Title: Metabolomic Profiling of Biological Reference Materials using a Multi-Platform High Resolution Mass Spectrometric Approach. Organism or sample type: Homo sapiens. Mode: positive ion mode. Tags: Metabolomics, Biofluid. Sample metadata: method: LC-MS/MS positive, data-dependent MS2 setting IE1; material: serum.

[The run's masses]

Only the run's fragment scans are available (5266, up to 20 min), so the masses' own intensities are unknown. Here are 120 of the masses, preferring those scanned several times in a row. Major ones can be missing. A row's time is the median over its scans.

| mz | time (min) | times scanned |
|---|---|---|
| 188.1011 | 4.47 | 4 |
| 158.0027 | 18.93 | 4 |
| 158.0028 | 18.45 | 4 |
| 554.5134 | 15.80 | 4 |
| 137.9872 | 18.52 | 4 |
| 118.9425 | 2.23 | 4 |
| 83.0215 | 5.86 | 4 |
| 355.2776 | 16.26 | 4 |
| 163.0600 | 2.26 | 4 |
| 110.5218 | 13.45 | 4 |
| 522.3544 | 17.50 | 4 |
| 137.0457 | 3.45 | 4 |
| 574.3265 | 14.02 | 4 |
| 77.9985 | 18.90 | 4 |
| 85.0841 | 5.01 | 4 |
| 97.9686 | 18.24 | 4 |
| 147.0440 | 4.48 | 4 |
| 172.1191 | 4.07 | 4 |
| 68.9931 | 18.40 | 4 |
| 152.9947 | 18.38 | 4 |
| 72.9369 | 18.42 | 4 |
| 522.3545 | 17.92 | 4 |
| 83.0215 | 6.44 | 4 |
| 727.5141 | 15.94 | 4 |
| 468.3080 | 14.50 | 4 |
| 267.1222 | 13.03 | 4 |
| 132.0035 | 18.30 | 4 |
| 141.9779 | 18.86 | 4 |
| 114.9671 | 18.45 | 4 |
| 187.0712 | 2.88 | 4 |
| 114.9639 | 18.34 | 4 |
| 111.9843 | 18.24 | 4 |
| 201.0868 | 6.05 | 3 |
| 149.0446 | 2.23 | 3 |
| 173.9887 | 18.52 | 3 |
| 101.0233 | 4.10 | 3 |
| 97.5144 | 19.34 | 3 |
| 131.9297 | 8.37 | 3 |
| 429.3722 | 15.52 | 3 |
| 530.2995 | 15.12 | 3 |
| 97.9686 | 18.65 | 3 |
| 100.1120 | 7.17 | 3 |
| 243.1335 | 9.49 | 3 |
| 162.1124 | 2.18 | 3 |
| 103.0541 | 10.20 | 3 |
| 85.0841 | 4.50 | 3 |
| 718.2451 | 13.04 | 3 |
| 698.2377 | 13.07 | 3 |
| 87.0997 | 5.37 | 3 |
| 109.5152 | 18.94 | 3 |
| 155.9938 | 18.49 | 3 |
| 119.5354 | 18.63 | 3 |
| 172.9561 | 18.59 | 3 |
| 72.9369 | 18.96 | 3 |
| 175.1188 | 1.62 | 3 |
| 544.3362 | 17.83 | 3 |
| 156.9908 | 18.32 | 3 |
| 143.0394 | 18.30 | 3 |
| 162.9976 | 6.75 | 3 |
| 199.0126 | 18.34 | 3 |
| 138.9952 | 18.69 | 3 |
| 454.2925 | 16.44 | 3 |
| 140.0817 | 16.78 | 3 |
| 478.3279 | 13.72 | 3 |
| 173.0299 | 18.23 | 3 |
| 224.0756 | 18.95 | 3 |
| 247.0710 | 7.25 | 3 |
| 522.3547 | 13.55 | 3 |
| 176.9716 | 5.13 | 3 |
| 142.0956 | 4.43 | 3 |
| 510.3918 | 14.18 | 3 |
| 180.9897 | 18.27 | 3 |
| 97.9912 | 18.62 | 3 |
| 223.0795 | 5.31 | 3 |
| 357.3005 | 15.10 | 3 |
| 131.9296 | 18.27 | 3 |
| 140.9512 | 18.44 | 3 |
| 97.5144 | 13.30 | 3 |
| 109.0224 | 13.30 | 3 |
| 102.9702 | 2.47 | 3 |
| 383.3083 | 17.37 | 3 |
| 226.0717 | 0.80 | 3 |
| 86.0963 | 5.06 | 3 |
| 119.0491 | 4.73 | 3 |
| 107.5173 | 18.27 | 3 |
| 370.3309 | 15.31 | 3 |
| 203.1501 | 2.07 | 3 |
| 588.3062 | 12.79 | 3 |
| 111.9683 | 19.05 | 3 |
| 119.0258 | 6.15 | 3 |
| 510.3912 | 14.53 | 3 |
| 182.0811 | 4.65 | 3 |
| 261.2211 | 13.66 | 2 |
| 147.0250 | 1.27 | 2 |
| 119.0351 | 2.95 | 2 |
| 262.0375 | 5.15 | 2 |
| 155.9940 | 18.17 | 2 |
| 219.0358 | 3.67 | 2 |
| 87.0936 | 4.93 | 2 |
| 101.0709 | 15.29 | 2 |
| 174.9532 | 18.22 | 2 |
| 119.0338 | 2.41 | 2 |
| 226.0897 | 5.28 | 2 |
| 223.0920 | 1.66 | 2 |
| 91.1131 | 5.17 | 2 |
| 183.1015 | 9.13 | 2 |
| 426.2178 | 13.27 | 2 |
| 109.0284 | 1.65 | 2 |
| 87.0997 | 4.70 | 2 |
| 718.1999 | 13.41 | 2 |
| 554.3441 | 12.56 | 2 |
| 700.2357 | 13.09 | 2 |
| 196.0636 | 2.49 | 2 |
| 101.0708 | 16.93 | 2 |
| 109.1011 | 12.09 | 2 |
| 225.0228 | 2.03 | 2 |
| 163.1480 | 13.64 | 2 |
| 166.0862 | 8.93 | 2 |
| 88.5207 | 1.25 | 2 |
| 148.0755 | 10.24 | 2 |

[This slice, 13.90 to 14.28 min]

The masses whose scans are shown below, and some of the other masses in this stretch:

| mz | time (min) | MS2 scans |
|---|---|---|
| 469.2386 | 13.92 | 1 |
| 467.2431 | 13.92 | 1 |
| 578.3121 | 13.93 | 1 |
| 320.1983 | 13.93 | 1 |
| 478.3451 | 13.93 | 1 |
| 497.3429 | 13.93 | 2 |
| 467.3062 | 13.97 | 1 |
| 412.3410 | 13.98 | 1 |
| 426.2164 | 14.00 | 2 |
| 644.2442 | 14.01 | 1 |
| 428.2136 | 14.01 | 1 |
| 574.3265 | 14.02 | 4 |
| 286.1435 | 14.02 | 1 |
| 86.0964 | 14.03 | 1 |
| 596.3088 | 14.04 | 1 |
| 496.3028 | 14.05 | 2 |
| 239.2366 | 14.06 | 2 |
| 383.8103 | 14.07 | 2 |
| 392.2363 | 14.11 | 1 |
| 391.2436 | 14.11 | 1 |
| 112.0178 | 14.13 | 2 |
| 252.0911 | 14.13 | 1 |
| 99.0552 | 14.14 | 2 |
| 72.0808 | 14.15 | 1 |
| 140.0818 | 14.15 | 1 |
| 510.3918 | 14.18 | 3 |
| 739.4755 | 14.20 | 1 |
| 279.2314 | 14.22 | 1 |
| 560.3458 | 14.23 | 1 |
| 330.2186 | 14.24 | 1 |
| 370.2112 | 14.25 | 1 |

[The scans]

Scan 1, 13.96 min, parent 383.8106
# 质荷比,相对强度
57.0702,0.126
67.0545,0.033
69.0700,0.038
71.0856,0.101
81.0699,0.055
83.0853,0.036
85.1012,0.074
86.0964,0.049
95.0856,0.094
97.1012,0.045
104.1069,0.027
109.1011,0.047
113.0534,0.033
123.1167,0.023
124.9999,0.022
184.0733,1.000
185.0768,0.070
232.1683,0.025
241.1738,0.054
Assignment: By mass alone: 95.0856 C7H11+, 85.1012 C6H13+, 81.0699 C6H9+, 71.0856 C5H11+, 57.0702 C4H9+. Formula: undetermined. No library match.

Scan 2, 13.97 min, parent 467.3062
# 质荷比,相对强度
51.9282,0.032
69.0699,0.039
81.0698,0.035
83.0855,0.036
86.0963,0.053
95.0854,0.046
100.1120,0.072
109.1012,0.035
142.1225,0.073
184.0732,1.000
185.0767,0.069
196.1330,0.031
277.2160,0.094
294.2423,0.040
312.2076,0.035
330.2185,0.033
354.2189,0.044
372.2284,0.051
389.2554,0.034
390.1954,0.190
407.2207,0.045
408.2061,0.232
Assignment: By mass alone: 142.1225 C8H16NO+, 100.1120 C6H14N+, 86.0963 C5H12N+. Formula: undetermined. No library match.

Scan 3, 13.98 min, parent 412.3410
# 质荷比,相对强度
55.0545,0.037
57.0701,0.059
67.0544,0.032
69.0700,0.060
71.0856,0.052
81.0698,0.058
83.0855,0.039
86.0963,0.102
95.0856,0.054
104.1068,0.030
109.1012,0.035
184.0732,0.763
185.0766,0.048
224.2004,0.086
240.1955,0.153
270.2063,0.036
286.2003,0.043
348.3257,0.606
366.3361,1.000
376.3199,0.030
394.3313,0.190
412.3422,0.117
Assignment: Mass differences fit H2O to 394.3313, CH2O2 to 366.3361, CH2O2 + H2O to 348.3257. By mass alone: 95.0856 C7H11+, 86.0963 C5H12N+, 81.0698 C6H9+, 71.0856 C5H11+, 69.0700 C5H9+, 57.0701 C4H9+. Formula: undetermined. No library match.

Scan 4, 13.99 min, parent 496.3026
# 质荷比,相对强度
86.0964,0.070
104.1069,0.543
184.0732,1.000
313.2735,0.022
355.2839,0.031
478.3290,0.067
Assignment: [M+H]+ of PC 15:0, C23H46NO8P.
Peaks:
  184.0732 C5H15NO4P+
  104.1069 C5H14NO+
  86.0964 C5H12N+

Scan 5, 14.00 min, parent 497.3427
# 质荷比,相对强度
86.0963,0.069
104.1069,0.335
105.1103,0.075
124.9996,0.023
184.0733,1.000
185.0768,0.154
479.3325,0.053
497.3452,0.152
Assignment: Composition C24H51NO7P+; not identified further. Class: Glycerophospholipids. What was isolated is the M+1 isotope of that ion.

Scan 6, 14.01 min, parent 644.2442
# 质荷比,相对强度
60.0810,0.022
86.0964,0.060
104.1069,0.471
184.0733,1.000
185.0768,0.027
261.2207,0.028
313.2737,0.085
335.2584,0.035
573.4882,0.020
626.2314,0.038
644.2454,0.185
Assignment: By mass alone: 104.1069 C5H14NO+, 86.0964 C5H12N+. Formula candidates: C31H38N3O12+, score 0.37. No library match.

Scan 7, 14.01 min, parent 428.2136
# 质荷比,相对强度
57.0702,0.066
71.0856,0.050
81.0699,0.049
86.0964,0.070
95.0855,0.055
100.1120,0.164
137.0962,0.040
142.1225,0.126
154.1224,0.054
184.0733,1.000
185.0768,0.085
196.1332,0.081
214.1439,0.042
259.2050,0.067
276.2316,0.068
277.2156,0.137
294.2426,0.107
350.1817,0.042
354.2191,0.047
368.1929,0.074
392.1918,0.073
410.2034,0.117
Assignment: Mass differences fit H2O to 410.2034. By mass alone: 154.1224 C9H16NO+, 142.1225 C8H16NO+, 100.1120 C6H14N+, 95.0855 C7H11+, 86.0964 C5H12N+, 57.0702 C4H9+. Formula: undetermined. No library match.

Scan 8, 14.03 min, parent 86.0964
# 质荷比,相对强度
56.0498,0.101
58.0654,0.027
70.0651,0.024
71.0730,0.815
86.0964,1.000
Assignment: Composition C5H12N+; not identified further. A better scan would help confirm this.
Peaks:
  86.0964 C5H12N+ (precursor)
  56.0498 C3H6N+

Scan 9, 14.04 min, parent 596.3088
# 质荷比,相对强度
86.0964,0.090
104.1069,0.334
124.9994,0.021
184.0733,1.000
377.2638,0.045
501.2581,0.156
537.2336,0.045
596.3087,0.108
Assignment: Best ion formula, uncertain: C26H53ClNNaO8P+. Another ion of the same compound would help confirm this.
Peaks:
  596.3087 C26H53ClNNaO8P+ (precursor)
  537.2336 C23H44ClNaO8P+
  104.1069 C5H14NO+
  86.0964 C5H12N+

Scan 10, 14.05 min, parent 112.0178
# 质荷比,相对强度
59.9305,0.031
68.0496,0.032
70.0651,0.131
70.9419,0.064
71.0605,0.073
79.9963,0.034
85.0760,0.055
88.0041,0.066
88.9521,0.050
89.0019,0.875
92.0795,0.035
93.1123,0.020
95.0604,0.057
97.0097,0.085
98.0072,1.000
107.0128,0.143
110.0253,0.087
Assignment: Formula: undetermined. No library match.

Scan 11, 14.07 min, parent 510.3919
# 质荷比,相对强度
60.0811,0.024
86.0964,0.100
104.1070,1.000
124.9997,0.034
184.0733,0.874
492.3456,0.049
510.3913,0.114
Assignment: Likely the lipid LPC O-18:0 (C26H56NO6P, [M+H]+).
Peaks:
  510.3913 C26H57NO6P+ (precursor)
  184.0733 C5H15NO4P+
  104.1070 C5H14NO+
  86.0964 C5H12N+

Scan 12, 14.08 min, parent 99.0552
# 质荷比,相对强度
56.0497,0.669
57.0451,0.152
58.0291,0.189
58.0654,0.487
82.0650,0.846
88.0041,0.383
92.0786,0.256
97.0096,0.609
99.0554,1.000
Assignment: Ion C4H7N2O+, likely [M+H]+ of C4H6N2O; structure open.

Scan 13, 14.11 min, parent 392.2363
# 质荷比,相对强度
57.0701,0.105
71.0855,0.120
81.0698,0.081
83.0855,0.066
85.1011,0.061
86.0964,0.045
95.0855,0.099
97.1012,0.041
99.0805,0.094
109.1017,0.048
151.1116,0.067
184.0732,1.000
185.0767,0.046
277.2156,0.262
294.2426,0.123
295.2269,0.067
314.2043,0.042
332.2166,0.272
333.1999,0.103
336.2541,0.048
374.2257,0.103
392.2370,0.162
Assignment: Mass differences fit H2O to 374.2257, C2H4O2 to 332.2166. By mass alone: 151.1116 C10H15O+, 99.0805 C6H11O+, 95.0855 C7H11+, 85.1011 C6H13+, 83.0855 C6H11+, 81.0698 C6H9+, 71.0855 C5H11+, 57.0701 C4H9+. Formula: undetermined. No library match.

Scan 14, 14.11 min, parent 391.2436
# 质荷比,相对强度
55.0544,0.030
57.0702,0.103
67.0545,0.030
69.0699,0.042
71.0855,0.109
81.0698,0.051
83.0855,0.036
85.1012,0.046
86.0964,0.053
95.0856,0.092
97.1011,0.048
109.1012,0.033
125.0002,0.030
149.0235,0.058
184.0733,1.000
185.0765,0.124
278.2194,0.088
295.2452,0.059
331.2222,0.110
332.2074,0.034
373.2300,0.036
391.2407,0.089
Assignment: Mass differences fit C2H4O2 to 331.2222. By mass alone: 95.0856 C7H11+, 86.0964 C5H12N+, 81.0698 C6H9+, 71.0855 C5H11+, 57.0702 C4H9+. Formula: undetermined. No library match.

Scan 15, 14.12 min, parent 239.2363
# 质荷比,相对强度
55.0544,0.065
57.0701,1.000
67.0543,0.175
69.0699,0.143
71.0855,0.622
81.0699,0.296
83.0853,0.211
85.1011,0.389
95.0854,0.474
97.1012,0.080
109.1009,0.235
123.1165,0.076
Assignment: Composition C16H31O+; not identified further.
Peaks:
  123.1165 C9H15+
  109.1009 C8H13+
  97.1012 C7H13+
  95.0854 C7H11+
  85.1011 C6H13+
  83.0853 C6H11+
  81.0699 C6H9+
  71.0855 C5H11+
  69.0699 C5H9+
  67.0543 C5H7+
  57.0701 C4H9+
  55.0544 C4H7+

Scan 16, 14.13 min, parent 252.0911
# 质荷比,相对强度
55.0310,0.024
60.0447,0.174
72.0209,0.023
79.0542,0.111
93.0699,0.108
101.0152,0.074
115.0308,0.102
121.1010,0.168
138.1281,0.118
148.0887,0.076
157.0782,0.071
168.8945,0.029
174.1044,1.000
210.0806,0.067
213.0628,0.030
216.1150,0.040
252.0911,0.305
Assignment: By mass alone: 121.1010 C9H13+, 93.0699 C7H9+, 79.0542 C6H7+, 60.0447 C2H6NO+. Formula: undetermined. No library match.

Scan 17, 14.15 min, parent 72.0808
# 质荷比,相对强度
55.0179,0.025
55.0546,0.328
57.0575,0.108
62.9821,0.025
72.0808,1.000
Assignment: Composition C4H10N+; not identified further.
Peaks:
  72.0808 C4H10N+ (precursor)
  55.0546 C4H7+

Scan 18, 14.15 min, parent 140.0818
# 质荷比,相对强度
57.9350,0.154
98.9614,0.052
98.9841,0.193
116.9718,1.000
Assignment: Ion C6H10N3O+, likely [M+H]+ of C6H9N3O; structure open. Some main peaks are unassigned, so the spectrum may be mixed.

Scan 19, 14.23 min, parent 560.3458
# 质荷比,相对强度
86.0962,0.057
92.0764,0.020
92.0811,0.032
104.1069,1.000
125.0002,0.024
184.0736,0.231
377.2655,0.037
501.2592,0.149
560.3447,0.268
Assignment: By mass alone: 104.1069 C5H14NO+, 86.0962 C5H12N+. Formula candidates: C27H51N3O7P+, score 0.16. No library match.

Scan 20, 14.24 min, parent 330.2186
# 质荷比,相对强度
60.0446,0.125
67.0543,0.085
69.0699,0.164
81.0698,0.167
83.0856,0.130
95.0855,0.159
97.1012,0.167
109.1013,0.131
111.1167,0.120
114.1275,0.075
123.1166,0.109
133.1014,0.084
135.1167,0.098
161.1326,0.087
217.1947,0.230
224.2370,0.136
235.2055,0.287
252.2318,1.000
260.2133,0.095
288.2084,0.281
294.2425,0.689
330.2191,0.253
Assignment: Mass differences fit HCl to 294.2425, C2H2O to 288.2084. By mass alone: 161.1326 C12H17+, 135.1167 C10H15+, 133.1014 C10H13+, 123.1166 C9H15+, 114.1275 C7H16N+, 111.1167 C8H15+, 109.1013 C8H13+, 97.1012 C7H13+, 95.0855 C7H11+, 83.0856 C6H11+, 81.0698 C6H9+, 69.0699 C5H9+, 67.0543 C5H7+, 60.0446 C2H6NO+. Formula: undetermined. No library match.

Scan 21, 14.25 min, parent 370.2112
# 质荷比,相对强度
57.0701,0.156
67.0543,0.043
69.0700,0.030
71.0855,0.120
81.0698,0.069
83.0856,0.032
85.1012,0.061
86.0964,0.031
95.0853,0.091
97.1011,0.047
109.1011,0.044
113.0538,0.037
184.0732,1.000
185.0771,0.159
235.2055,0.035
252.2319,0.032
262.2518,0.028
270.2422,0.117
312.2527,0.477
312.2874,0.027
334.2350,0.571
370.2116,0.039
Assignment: Mass differences fit HCl to 334.2350. By mass alone: 95.0853 C7H11+, 85.1012 C6H13+, 81.0698 C6H9+, 71.0855 C5H11+, 57.0701 C4H9+. Formula: undetermined. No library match.

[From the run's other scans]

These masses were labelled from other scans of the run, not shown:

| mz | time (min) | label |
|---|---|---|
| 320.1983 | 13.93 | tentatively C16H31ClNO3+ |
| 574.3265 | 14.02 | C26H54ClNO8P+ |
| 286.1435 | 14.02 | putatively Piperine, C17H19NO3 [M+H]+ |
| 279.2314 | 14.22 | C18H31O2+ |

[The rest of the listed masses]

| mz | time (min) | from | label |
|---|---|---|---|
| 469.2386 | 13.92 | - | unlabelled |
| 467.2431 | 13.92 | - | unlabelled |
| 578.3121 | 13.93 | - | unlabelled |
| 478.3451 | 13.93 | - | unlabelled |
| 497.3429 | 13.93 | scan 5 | perhaps an isotope peak of C24H51NO7P+ |
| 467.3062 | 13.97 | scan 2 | unlabelled |
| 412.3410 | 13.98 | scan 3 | unlabelled |
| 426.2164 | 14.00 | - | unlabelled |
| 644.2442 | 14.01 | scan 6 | unlabelled |
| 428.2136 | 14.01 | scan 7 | unlabelled |
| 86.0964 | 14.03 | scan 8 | probably C5H12N+ |
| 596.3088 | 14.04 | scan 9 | tentatively C26H53ClNNaO8P+ |
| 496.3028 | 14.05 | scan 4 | PC 15:0, C23H46NO8P [M+H]+ |
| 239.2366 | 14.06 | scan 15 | C16H31O+ |
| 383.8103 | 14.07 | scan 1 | unlabelled |
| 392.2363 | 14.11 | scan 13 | unlabelled |
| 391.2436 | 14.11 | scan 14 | unlabelled |
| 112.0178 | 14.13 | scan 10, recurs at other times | unlabelled (perhaps background, or a peak's tail) |
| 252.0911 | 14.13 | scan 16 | unlabelled |
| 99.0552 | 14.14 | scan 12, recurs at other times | probably C4H6N2O [M+H]+ (perhaps background, or a peak's tail) |
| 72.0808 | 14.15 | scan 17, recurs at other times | C4H10N+ (perhaps background, or a peak's tail) |
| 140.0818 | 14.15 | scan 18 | probably C6H9N3O [M+H]+ (the spectrum may be mixed) |
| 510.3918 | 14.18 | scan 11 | likely LPC O-18:0, C26H56NO6P [M+H]+ |
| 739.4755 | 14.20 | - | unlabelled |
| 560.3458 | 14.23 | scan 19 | unlabelled |
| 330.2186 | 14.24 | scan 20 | unlabelled |
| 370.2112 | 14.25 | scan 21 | unlabelled |